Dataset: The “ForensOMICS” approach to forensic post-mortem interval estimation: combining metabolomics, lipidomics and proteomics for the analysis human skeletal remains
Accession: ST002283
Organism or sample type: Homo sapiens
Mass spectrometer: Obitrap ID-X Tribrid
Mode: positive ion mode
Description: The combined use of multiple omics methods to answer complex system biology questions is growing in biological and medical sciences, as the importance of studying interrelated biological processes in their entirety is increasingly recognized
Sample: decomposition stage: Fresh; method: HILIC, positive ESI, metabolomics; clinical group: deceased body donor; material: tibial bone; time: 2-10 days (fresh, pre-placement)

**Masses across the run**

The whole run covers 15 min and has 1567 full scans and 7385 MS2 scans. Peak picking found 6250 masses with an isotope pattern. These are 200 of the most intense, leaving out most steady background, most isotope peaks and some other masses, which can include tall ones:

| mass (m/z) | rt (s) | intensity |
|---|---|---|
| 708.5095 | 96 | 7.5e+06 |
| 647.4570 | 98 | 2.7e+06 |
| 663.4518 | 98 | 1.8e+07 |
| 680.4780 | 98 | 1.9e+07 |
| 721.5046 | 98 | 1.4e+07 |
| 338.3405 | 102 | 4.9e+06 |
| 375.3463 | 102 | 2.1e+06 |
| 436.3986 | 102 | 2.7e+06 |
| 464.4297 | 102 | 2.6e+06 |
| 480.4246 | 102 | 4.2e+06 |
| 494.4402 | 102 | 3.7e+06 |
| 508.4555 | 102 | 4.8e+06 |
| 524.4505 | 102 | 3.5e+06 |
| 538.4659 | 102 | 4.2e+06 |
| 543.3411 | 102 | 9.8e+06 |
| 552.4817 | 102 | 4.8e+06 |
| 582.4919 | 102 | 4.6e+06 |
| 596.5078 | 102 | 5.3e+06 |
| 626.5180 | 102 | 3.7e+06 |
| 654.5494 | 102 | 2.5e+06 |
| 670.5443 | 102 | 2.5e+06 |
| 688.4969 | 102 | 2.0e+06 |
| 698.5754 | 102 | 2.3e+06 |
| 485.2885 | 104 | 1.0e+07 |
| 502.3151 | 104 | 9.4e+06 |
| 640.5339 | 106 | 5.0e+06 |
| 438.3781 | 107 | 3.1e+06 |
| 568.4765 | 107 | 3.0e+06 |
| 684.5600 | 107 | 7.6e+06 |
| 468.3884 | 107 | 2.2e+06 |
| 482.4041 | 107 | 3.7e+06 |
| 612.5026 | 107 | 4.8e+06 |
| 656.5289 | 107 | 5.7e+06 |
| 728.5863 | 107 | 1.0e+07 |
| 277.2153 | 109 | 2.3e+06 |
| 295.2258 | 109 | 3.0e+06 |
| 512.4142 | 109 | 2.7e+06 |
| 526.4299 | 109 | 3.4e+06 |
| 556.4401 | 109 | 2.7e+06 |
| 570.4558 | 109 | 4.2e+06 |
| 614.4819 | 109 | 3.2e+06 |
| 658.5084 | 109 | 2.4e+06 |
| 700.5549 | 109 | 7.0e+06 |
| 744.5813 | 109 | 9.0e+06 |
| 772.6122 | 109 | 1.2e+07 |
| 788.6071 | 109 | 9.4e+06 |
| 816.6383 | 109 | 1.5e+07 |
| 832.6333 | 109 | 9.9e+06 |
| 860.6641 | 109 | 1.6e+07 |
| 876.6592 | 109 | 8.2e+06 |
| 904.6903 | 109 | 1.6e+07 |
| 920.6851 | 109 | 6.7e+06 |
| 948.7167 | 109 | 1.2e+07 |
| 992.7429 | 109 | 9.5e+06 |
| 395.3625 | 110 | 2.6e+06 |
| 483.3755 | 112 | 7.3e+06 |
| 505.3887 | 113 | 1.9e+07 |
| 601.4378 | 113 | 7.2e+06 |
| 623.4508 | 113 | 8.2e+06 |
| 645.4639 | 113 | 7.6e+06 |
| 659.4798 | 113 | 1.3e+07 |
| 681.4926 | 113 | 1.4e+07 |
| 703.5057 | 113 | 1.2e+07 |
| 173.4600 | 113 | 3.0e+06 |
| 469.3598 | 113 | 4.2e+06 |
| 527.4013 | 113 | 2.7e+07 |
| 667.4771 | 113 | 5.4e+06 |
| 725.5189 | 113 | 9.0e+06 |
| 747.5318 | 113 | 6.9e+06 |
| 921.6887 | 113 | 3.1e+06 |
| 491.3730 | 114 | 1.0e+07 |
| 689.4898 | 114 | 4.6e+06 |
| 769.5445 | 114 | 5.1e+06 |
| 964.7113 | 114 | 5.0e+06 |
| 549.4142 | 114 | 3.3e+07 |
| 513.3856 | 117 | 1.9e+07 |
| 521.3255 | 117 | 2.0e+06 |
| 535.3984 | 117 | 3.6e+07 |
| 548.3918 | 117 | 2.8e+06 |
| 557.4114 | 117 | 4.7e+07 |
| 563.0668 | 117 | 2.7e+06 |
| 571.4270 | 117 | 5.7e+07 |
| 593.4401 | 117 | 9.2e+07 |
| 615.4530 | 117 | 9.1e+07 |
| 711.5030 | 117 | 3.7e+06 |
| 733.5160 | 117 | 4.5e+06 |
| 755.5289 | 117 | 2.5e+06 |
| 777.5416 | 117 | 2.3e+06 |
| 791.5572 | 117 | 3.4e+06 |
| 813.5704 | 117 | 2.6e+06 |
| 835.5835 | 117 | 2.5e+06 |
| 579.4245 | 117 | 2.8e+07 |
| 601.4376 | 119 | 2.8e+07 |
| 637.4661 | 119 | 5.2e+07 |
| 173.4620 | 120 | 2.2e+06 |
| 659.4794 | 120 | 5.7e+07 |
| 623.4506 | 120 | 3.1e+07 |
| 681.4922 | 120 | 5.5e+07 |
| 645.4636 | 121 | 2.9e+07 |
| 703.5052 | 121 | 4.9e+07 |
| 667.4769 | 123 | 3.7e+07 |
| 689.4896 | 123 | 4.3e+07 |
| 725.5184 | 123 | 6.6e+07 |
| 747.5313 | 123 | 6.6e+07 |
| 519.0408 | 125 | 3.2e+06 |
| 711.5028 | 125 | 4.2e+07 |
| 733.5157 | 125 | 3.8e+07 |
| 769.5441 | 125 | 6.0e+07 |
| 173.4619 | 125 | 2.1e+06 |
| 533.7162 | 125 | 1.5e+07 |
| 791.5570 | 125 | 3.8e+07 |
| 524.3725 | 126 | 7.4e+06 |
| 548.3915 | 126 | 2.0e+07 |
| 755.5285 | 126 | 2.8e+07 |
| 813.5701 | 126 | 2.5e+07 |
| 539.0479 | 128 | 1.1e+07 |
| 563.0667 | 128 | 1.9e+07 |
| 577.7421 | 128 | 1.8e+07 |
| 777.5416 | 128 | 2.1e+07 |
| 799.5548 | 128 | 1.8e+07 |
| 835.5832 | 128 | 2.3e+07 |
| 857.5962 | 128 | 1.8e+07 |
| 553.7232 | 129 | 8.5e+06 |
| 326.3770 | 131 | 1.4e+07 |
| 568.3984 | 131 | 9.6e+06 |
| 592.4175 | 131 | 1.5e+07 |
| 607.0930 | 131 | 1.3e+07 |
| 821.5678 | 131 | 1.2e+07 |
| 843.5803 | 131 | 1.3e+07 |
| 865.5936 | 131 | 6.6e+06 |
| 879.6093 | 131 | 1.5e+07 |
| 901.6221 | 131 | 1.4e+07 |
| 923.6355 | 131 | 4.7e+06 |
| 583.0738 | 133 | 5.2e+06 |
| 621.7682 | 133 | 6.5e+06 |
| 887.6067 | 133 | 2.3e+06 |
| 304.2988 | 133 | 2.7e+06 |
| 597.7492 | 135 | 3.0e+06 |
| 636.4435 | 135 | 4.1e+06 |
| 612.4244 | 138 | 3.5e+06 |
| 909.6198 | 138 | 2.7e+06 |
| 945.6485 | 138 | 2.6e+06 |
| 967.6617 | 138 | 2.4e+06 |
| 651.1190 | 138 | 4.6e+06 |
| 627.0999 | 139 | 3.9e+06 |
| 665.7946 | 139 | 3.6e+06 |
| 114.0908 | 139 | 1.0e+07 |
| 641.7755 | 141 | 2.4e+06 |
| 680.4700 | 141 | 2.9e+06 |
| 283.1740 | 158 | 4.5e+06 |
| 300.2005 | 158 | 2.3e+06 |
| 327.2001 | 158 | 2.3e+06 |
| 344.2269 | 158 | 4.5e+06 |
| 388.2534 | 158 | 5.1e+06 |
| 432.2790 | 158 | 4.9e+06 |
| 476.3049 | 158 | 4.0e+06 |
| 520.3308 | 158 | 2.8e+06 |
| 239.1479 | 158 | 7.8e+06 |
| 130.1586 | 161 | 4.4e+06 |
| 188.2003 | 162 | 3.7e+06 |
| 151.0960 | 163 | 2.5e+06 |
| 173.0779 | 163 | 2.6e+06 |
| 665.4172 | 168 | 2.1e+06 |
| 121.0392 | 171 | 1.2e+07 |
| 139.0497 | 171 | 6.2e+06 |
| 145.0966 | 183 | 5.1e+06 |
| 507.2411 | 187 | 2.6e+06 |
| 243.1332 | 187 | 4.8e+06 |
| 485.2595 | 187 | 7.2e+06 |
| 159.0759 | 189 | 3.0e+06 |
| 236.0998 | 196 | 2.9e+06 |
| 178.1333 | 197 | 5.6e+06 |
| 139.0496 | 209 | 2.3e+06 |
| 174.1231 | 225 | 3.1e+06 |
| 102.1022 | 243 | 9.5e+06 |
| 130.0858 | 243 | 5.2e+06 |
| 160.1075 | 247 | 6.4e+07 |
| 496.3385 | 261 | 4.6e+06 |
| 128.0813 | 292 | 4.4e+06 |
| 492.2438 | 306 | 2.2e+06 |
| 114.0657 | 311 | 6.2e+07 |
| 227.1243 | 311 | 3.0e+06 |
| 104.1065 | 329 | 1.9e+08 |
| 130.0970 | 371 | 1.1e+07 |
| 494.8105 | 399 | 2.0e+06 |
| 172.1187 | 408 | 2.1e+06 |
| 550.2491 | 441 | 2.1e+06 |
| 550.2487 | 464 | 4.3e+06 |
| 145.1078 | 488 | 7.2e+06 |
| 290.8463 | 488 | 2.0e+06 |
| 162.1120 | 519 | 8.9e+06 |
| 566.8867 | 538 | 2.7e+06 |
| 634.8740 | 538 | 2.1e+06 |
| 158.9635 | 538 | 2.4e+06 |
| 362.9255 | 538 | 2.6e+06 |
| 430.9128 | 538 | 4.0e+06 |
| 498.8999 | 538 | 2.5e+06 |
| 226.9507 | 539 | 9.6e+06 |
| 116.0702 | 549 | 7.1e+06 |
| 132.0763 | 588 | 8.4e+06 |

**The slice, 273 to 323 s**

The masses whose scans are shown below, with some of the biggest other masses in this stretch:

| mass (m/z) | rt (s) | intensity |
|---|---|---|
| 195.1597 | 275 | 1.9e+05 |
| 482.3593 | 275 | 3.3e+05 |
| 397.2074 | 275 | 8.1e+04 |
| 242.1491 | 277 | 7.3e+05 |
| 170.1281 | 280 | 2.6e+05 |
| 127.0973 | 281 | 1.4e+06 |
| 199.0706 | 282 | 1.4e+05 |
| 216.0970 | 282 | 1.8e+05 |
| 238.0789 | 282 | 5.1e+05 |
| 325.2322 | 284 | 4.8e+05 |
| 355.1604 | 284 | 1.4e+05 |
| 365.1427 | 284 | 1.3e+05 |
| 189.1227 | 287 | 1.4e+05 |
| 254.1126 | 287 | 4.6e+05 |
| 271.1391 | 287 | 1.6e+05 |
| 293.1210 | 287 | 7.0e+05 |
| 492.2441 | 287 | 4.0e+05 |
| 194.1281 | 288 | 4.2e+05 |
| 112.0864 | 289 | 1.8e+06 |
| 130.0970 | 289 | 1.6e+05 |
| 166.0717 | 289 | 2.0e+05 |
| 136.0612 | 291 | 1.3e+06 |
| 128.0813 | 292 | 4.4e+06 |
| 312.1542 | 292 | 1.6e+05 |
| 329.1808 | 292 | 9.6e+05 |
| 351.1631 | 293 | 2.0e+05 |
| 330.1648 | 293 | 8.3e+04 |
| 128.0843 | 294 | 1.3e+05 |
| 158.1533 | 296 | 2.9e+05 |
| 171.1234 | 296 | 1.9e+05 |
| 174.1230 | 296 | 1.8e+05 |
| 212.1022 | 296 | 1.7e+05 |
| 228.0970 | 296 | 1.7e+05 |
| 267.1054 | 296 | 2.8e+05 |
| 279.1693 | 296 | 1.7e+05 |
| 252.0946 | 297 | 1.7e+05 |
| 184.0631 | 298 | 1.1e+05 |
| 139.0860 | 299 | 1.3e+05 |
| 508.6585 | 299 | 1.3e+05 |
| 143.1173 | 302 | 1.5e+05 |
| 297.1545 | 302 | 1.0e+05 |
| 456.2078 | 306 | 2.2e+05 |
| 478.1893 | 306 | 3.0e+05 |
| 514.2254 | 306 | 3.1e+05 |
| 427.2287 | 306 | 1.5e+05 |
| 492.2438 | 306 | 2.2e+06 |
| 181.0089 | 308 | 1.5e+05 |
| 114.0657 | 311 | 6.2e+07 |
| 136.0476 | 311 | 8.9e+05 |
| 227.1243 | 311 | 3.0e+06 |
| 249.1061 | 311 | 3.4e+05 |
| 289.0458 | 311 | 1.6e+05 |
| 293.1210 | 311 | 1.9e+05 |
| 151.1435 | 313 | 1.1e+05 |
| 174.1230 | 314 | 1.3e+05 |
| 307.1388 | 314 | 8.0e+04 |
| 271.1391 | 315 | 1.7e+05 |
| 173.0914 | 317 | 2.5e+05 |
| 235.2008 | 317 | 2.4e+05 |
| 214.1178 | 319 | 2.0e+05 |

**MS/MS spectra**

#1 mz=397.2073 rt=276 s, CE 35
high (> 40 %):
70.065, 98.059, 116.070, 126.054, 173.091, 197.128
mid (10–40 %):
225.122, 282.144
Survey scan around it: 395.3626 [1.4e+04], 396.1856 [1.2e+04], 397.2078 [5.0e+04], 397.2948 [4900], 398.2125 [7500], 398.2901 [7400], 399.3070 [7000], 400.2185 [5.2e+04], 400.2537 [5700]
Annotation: Likely formula C18H28N4O6 ([M+H]+, ion C18H29N4O6+).
Candidates for C18H28N4O6 [M+H]+, with the chance of each: CC(C)C(NC(=O)C1CCCN1C=O)C(=O)NCC(=O)N1CCCC1C(=O)O (in silico) (20%); other (80%)
Fragment ions: m/z 70.065 C4H8N+; m/z 98.059 C5H8NO+; m/z 116.070 C5H10NO2+; m/z 126.054 C6H8NO2+; m/z 173.091 C7H13N2O3+; m/z 197.128 C10H17N2O2+; m/z 225.122 C11H17N2O3+; m/z 282.144 C13H20N3O4+

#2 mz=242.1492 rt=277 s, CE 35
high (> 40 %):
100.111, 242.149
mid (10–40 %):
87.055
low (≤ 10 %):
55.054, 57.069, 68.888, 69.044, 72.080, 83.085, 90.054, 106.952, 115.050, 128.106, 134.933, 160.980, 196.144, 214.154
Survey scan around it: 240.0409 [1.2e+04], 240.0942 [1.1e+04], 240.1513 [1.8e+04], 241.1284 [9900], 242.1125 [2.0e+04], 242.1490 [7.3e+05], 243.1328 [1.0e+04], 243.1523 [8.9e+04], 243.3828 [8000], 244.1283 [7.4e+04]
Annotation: Likely formula C11H19N3O3 ([M+H]+, ion C11H20N3O3+).
Fragment ions: m/z 55.054 C4H7+; m/z 83.085 C6H11+; m/z 87.055 C3H7N2O+; m/z 100.111 C6H14N+; m/z 115.050 C4H7N2O2+; m/z 196.144 C10H18N3O+ loss of CH2O2; m/z 214.154 C10H20N3O2+ loss of CO; m/z 242.149 C11H20N3O3+ precursor

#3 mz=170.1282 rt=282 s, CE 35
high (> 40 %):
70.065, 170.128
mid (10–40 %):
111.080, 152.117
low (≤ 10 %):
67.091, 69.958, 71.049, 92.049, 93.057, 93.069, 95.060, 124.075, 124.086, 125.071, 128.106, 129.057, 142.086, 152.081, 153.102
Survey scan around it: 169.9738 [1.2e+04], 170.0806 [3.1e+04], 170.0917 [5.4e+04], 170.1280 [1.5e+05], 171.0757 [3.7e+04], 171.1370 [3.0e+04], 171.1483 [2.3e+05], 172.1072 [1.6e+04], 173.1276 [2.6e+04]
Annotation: Composition C8H16N3O+; not identified further.
Fragment ions: m/z 70.065 C4H8N+; m/z 71.049 C4H7O+ loss of C4H9N3; m/z 92.049 C6H6N+; m/z 93.069 C7H9+ loss of CH7N3O; m/z 95.060 C5H7N2+ loss of C3H9NO; m/z 111.080 C7H11O+ loss of CH5N3; m/z 124.075 C7H10NO+ loss of CH6N2; m/z 124.086 C6H10N3+ loss of C2H6O; m/z 125.071 C6H9N2O+ loss of C2H7N; m/z 128.106 C7H14NO+ loss of CH2N2; m/z 152.117 C8H14N3+ loss of H2O; m/z 153.102 C8H13N2O+ loss of NH3; m/z 170.128 C8H16N3O+ precursor

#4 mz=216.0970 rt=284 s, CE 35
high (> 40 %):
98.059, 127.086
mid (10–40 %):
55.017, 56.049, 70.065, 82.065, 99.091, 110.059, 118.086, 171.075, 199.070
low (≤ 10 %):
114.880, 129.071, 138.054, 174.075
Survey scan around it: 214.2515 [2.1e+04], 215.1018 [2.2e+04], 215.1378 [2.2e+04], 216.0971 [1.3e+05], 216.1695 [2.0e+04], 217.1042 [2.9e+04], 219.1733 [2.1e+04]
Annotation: Likely formula C8H13N3O4 ([M+H]+, ion C8H14N3O4+).
Fragment ions: m/z 55.017 C3H3O+; m/z 56.049 C3H6N+; m/z 70.065 C4H8N+; m/z 82.065 C5H8N+; m/z 98.059 C5H8NO+; m/z 99.091 C5H11N2+; m/z 110.059 C6H8NO+; m/z 118.086 C5H12NO2+ loss of C3H2N2O2; m/z 127.086 C6H11N2O+ loss of C2H3NO3; m/z 138.054 C7H8NO2+ loss of CH6N2O2; m/z 171.075 C7H11N2O3+ loss of CH3NO; m/z 174.075 C7H12NO4+ loss of CH2N2; m/z 199.070 C8H11N2O4+ loss of NH3

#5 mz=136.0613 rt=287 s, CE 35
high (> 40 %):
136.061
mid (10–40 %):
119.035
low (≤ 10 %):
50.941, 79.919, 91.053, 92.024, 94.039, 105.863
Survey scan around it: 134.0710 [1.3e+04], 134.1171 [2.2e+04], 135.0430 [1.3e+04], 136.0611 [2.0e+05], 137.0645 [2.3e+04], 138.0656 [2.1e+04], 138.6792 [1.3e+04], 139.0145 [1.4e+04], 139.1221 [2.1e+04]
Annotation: Composition C5H6N5+; not identified further.
Fragment ions: m/z 92.024 C4H2N3+ loss of CH4N2; m/z 94.039 C4H4N3+ loss of CH2N2; m/z 119.035 C5H3N4+ loss of NH3; m/z 136.061 C5H6N5+ precursor

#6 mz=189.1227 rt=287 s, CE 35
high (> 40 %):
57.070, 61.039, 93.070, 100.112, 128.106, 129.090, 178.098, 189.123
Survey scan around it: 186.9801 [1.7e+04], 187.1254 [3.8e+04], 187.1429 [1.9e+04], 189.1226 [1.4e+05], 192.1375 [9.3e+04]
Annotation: Composition C8H17N2O3+; not identified further.
Fragment ions: m/z 57.070 C4H9+; m/z 93.070 C7H9+; m/z 100.112 C6H14N+ loss of C2H3NO3; m/z 128.106 C7H14NO+ loss of CH3NO2; m/z 129.090 C7H13O2+ loss of CH4N2O; m/z 189.123 C8H17N2O3+ precursor

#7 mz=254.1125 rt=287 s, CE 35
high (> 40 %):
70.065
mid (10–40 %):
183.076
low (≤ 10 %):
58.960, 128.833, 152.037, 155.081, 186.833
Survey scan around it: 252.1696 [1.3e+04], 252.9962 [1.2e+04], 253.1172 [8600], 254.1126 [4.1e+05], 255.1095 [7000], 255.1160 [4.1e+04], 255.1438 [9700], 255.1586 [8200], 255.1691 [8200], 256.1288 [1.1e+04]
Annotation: Composition C11H16N3O4+; not identified further. Class: Carboxylic acids and derivatives.
Fragment ions: m/z 70.065 C4H8N+; m/z 155.081 C7H11N2O2+ loss of C4H5NO2; m/z 183.076 C8H11N2O3+ loss of C3H5NO

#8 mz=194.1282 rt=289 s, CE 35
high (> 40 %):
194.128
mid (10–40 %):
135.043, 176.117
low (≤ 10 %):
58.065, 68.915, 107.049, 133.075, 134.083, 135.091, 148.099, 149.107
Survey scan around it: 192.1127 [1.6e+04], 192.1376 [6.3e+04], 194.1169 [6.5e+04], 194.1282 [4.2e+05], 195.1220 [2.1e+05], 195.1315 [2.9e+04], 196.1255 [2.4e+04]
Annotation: Composition C10H16N3O+; not identified further.
Fragment ions: m/z 58.065 C3H8N+; m/z 107.049 C7H7O+ loss of C3H9N3; m/z 133.075 C8H9N2+ loss of C2H7NO; m/z 135.091 C8H11N2+ loss of C2H5NO; m/z 149.107 C9H13N2+ loss of CH3NO; m/z 176.117 C10H14N3+ loss of H2O; m/z 194.128 C10H16N3O+ precursor

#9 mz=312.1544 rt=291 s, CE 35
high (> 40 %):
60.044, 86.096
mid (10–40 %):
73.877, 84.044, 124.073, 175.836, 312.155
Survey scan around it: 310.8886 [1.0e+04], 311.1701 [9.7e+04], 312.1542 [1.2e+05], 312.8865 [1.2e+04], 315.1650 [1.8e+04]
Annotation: Composition C14H22N3O5+; not identified further.
Fragment ions: m/z 60.044 C2H6NO+; m/z 84.044 C4H6NO+; m/z 86.096 C5H12N+; m/z 312.155 C14H22N3O5+ precursor

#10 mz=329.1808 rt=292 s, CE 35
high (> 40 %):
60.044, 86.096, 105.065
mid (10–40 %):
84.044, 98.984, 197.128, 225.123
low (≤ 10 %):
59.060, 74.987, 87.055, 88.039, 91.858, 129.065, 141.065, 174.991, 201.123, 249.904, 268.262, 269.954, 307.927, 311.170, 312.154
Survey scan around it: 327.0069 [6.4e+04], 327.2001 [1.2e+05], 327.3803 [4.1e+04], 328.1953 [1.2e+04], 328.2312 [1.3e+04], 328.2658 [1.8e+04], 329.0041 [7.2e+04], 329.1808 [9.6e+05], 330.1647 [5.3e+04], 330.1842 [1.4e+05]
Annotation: Likely formula C14H24N4O5 ([M+H]+, ion C14H25N4O5+).
Candidates for C14H24N4O5 [M+H]+, with the chance of each: CC(C)CC(NC(=O)C1CCC(=O)N1)C(=O)NC(CO)C(N)=O (in silico) (15%); other (85%)
Fragment ions: m/z 60.044 C2H6NO+; m/z 84.044 C4H6NO+; m/z 86.096 C5H12N+; m/z 87.055 C3H7N2O+; m/z 105.065 C3H9N2O2+; m/z 129.065 C5H9N2O2+; m/z 197.128 C10H17N2O2+; m/z 225.123 C11H17N2O3+; m/z 311.170 C14H23N4O4+ loss of H2O; m/z 312.154 C14H22N3O5+ loss of NH3

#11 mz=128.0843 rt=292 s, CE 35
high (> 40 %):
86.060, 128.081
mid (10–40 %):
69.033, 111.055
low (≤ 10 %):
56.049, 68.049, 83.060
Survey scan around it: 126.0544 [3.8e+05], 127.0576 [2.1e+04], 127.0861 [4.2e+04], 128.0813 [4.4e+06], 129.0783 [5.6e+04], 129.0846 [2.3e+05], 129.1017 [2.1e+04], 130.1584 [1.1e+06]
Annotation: Likely formula C5H9N3O ([M+H]+, ion C5H10N3O+).
Candidates for C5H11N3O2 [M+H-H2O]+, with the chance of each: 4-guanidinobutanoic acid, NC(N)=NCCCC(=O)O (11%); other (89%)
Fragment ions: m/z 69.033 C4H5O+ loss of CH5N3; m/z 83.060 C4H7N2+ loss of CH3NO; m/z 86.060 C4H8NO+ loss of CH2N2; m/z 111.055 C5H7N2O+ loss of NH3; m/z 128.081 C5H10N3O+ precursor

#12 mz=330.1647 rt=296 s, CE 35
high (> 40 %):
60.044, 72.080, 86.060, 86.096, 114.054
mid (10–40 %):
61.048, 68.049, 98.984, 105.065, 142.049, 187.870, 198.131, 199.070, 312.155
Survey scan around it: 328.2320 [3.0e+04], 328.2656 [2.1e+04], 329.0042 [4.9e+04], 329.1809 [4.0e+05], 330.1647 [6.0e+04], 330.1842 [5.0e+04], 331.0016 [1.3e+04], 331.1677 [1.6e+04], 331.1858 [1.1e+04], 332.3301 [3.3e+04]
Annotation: Likely formula C14H23N3O6 ([M+H]+, ion C14H24N3O6+).
Fragment ions: m/z 60.044 C2H6NO+; m/z 68.049 C4H6N+; m/z 72.080 C4H10N+; m/z 86.060 C4H8NO+; m/z 86.096 C5H12N+; m/z 105.065 C3H9N2O2+; m/z 114.054 C5H8NO2+; m/z 142.049 C6H8NO3+; m/z 199.070 C8H11N2O4+; m/z 312.155 C14H22N3O5+ loss of H2O

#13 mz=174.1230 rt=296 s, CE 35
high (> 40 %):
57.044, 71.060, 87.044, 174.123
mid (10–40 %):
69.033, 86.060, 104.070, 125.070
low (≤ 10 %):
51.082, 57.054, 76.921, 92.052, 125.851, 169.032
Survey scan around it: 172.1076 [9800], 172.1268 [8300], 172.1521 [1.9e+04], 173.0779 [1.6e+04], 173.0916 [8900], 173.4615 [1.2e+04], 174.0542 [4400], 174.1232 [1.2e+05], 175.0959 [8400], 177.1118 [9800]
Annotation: Likely formula C7H15N3O2 ([M+H]+, ion C7H16N3O2+).
Candidates for C7H15N3O2 [M+H]+, with the chance of each: CN=C(NC)NCCCC(=O)O (in silico) (21%); other (79%)
Fragment ions: m/z 57.044 C2H5N2+; m/z 69.033 C4H5O+; m/z 71.060 C3H7N2+; m/z 86.060 C4H8NO+ loss of C3H8N2O; m/z 87.044 C4H7O2+ loss of C3H9N3; m/z 104.070 C4H10NO2+ loss of C3H6N2; m/z 125.070 C6H9N2O+; m/z 174.123 C7H16N3O2+ precursor

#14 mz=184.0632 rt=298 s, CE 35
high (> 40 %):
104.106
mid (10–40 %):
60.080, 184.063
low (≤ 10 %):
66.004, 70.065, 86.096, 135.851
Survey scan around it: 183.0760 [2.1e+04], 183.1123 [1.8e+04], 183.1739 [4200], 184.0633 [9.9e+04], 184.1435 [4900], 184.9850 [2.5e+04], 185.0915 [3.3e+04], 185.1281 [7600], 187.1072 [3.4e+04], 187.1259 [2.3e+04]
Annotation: Composition C5H14NO4S+; not identified further.
Fragment ions: m/z 60.080 C3H10N+; m/z 70.065 C4H8N+; m/z 86.096 C5H12N+ loss of H2O4S; m/z 104.106 C5H14NO+ loss of SO3; m/z 184.063 C5H14NO4S+ precursor

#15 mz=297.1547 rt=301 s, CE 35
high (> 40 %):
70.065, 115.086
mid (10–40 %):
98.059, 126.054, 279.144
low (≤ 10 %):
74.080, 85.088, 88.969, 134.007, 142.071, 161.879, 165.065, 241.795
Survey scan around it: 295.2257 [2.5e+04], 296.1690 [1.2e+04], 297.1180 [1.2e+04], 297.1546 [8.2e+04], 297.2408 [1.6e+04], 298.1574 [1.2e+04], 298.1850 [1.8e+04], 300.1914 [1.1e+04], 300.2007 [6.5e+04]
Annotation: Likely formula C13H20N4O4 ([M+H]+, ion C13H21N4O4+).
Candidates for C13H20N4O4 [M+H]+, with the chance of each: NC(=O)C1CCCN1C(=O)CNC(=O)C1CCCN1C=O (in silico) (13%); CC(NC(=O)C1CCC(=O)N1)C(=O)N1CCCC1C(N)=O (4%); other (83%)
Fragment ions: m/z 70.065 C4H8N+; m/z 98.059 C5H8NO+; m/z 115.086 C5H11N2O+; m/z 126.054 C6H8NO2+; m/z 165.065 C8H9N2O2+; m/z 279.144 C13H19N4O3+ loss of H2O

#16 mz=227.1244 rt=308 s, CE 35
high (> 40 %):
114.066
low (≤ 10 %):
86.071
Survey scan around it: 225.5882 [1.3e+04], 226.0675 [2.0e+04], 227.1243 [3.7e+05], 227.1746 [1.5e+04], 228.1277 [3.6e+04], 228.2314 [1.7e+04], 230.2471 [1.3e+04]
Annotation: Composition C8H15N6O2+; not identified further.
Fragment ions: m/z 114.066 C4H8N3O+

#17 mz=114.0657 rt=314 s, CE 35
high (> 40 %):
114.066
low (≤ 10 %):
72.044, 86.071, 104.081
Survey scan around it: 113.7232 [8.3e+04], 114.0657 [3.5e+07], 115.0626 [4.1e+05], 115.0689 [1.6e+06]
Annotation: Composition C4H8N3O+; not identified further. Possibly formed in the source.
Fragment ions: m/z 72.044 C3H6NO+ loss of CH2N2; m/z 86.071 C3H8N3+ loss of CO; m/z 114.066 C4H8N3O+ precursor

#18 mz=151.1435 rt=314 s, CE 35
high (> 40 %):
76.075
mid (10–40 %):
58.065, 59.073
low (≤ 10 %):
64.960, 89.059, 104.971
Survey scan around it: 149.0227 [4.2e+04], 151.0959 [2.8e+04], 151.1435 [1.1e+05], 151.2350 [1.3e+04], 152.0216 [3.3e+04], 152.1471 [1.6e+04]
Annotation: Composition C6H19N2O2+; not identified further. Class: Organonitrogen compounds.
Fragment ions: m/z 58.065 C3H8N+; m/z 76.075 C3H10NO+ loss of C3H9NO

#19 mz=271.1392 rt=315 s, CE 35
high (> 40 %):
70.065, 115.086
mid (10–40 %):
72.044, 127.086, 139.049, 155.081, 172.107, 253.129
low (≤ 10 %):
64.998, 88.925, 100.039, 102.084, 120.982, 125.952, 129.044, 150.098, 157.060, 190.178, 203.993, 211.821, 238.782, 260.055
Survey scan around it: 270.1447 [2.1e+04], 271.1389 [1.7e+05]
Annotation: Likely formula C11H18N4O4 ([M+H]+, ion C11H19N4O4+).
Candidates for C11H18N4O4 [M+H]+, with the chance of each: CC(=O)NCC(=O)NCC(=O)N1CCCC1C(N)=O (in silico) (19%); other (81%)
Fragment ions: m/z 70.065 C4H8N+; m/z 72.044 C3H6NO+; m/z 100.039 C4H6NO2+; m/z 115.086 C5H11N2O+; m/z 127.086 C6H11N2O+; m/z 129.044 C8H5N2+; m/z 139.049 C6H7N2O2+; m/z 155.081 C7H11N2O2+; m/z 157.060 C6H9N2O3+; m/z 172.107 C7H14N3O2+ loss of C4H5NO2; m/z 253.129 C11H17N4O3+ loss of H2O

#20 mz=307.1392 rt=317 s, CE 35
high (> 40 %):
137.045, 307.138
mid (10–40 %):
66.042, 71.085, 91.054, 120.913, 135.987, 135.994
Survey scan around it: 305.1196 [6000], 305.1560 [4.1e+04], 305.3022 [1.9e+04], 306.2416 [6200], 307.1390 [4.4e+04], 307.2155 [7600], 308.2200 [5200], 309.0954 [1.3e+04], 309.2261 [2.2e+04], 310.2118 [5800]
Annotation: Best ion formula, uncertain: C14H19N4O4+. This ion alone may not settle the call.
Fragment ions: m/z 71.085 C5H11+; m/z 91.054 C7H7+; m/z 137.045 C5H5N4O+; m/z 307.138 C14H19N4O4+ precursor

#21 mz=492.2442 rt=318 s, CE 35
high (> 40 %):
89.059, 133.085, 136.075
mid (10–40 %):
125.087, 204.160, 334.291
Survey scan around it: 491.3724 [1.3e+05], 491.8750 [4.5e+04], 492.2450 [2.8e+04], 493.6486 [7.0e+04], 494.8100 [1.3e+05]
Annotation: Likely formula C23H33N5O7 ([M+H]+, ion C23H34N5O7+). A better scan would help confirm this. The spectrum may be mixed.
Candidates for C23H33N5O7 [M+H]+, with the chance of each: CC(C)CC(NC(=O)C1CCC(=O)N1)C(=O)NC(CO)C(=O)NC(Cc1ccc(O)cc1)C(N)=O (in silico) (11%); other (89%)
Fragment ions: m/z 89.059 C4H9O2+; m/z 133.085 C6H13O3+; m/z 136.075 C8H10NO+; m/z 204.160 C13H20N2+•

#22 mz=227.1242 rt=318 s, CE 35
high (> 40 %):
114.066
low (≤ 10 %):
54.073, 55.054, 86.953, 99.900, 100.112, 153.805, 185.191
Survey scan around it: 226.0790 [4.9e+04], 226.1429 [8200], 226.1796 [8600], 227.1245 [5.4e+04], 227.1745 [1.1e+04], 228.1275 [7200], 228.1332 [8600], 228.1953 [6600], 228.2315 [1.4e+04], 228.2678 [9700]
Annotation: Appears at about the same time as scan 17, and the two masses fit one molecule, C4H7N3O, as [M+H]+ there and [2M+H]+ here. So this ion is probably C8H15N6O2+.
Fragment ions: m/z 114.066 C4H8N3O+

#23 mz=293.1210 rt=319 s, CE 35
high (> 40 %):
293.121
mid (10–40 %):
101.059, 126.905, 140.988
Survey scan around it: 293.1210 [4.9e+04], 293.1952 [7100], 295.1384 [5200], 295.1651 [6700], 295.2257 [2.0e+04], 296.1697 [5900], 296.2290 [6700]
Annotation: Best ion formula, uncertain: C11H18N4NaO4+. A better scan would help confirm this.

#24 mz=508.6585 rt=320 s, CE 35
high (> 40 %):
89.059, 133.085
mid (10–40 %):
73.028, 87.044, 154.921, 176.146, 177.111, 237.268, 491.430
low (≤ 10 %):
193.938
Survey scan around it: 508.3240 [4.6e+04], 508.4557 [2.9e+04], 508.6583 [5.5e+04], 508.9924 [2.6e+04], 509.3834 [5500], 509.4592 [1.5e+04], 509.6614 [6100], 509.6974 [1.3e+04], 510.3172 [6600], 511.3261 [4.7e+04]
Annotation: No annotation. The spectrum may be mixed.

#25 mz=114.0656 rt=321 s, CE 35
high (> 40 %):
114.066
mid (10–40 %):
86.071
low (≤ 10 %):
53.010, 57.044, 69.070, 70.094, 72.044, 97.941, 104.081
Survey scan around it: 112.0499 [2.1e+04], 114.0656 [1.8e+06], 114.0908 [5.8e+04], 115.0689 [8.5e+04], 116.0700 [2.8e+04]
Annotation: [M+H]+ of C4H7N3O; best candidate, uncertain: Creatinine, CN1CC(=O)NC1=N.
Candidates, with the chance of each: Creatinine, CN1CC(=O)NC1=N as [M+H]+ (51%); Creatine, CN(CC(=O)O)C(=N)N as [M+H-H2O]+ (7%); other (42%)
Fragment ions: m/z 57.044 C2H5N2+ loss of C2H3NO; m/z 72.044 C3H6NO+ loss of CH2N2; m/z 86.071 C3H8N3+ loss of CO; m/z 114.066 C4H8N3O+ precursor

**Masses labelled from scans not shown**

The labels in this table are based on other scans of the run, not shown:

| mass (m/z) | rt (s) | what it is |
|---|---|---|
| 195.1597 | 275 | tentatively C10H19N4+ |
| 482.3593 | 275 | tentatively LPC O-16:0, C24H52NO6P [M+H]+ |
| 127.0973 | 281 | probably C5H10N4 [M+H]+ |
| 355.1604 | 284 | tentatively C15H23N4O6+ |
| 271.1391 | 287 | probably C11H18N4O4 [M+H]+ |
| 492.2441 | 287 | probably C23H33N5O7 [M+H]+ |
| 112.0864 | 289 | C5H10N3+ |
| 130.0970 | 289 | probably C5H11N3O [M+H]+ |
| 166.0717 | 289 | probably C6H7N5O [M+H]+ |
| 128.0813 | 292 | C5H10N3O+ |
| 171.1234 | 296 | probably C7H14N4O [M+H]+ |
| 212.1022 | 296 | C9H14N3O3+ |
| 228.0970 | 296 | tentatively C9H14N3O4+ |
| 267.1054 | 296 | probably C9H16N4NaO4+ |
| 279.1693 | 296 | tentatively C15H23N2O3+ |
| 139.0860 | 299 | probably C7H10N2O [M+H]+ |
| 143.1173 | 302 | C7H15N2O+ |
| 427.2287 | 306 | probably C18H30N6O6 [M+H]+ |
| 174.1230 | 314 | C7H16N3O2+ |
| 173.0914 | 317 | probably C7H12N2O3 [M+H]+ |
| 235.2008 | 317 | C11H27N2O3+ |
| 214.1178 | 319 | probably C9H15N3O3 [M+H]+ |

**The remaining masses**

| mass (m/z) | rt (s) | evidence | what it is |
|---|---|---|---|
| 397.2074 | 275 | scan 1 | probably C18H28N4O6 [M+H]+ |
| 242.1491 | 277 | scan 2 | probably C11H19N3O3 [M+H]+ |
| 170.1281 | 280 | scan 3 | C8H16N3O+ |
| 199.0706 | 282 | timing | probably [M+H-NH3]+ of the molecule that gives 216.0970 (C8H13N3O4) |
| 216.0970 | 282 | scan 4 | probably C8H13N3O4 [M+H]+ |
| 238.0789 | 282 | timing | probably [M+Na]+ of the molecule that gives 216.0970 (C8H13N3O4) |
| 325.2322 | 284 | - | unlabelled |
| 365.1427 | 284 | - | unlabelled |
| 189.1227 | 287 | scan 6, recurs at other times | C8H17N2O3+ (perhaps background, or a peak's tail) |
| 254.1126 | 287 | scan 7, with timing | probably [M+H-NH3]+ of the molecule that gives 271.1391 (C11H18N4O4) |
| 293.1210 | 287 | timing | probably [M+Na]+ of the molecule that gives 271.1391 (C11H18N4O4) |
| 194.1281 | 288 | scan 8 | C10H16N3O+ |
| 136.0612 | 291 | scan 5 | C5H6N5+ |
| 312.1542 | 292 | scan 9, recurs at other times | C14H22N3O5+ (perhaps background, or a peak's tail) |
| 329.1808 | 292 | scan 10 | probably C14H24N4O5 [M+H]+ |
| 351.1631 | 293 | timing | probably [M+Na]+ of the molecule that gives 329.1808 (C14H24N4O5) |
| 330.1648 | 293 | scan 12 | probably C14H23N3O6 [M+H]+ |
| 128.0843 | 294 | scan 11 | probably C5H9N3O [M+H]+ |
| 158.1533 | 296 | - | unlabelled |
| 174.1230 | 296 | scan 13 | probably C7H15N3O2 [M+H]+ |
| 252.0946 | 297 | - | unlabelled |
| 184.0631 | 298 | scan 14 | C5H14NO4S+ |
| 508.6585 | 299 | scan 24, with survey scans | probably an isotope peak of 508.3241 |
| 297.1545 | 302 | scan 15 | probably C13H20N4O4 [M+H]+ |
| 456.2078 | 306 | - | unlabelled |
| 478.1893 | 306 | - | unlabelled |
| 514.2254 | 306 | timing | probably [M+Na]+ of the molecule that gives 492.2438 (C23H33N5O7) |
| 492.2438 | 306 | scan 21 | probably C23H33N5O7 [M+H]+ (the spectrum may be mixed) |
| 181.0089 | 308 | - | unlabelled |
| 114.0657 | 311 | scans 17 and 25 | tentatively Creatinine, C4H7N3O [M+H]+ |
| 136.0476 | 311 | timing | probably [M+Na]+ of the molecule that gives 114.0657 (tentatively Creatinine) |
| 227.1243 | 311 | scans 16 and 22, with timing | probably [2M+H]+ of the molecule that gives 114.0657 (tentatively Creatinine) |
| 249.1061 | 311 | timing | probably [2M+Na]+ of the molecule that gives 114.0657 (tentatively Creatinine) |
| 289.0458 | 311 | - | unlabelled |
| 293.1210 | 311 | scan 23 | tentatively C11H18N4NaO4+ |
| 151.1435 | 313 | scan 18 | C6H19N2O2+ |
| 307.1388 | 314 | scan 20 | tentatively C14H19N4O4+ |
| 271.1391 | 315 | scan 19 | probably C11H18N4O4 [M+H]+ |

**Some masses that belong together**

- At 282 s, 3 masses probably come from one molecule, C8H13N3O4: 216.0970 [M+H]+, 238.0789 [M+Na]+ and 199.0706 [M+H-NH3]+.
- At 287 s, 3 masses probably come from one molecule, C11H18N4O4: 271.1391 [M+H]+, 293.1210 [M+Na]+ and 254.1126 [M+H-NH3]+.
- At 292 s, 2 masses probably come from one molecule, C14H24N4O5: 329.1808 [M+H]+ and 351.1631 [M+Na]+.
- At 306 s, 2 masses probably come from one molecule, C23H33N5O7: 492.2438 [M+H]+ and 514.2254 [M+Na]+.
- At 311 s, 4 masses probably come from one molecule, tentatively Creatinine (C4H7N3O): 114.0657 [M+H]+, 136.0476 [M+Na]+, 227.1243 [2M+H]+ and 249.1061 [2M+Na]+.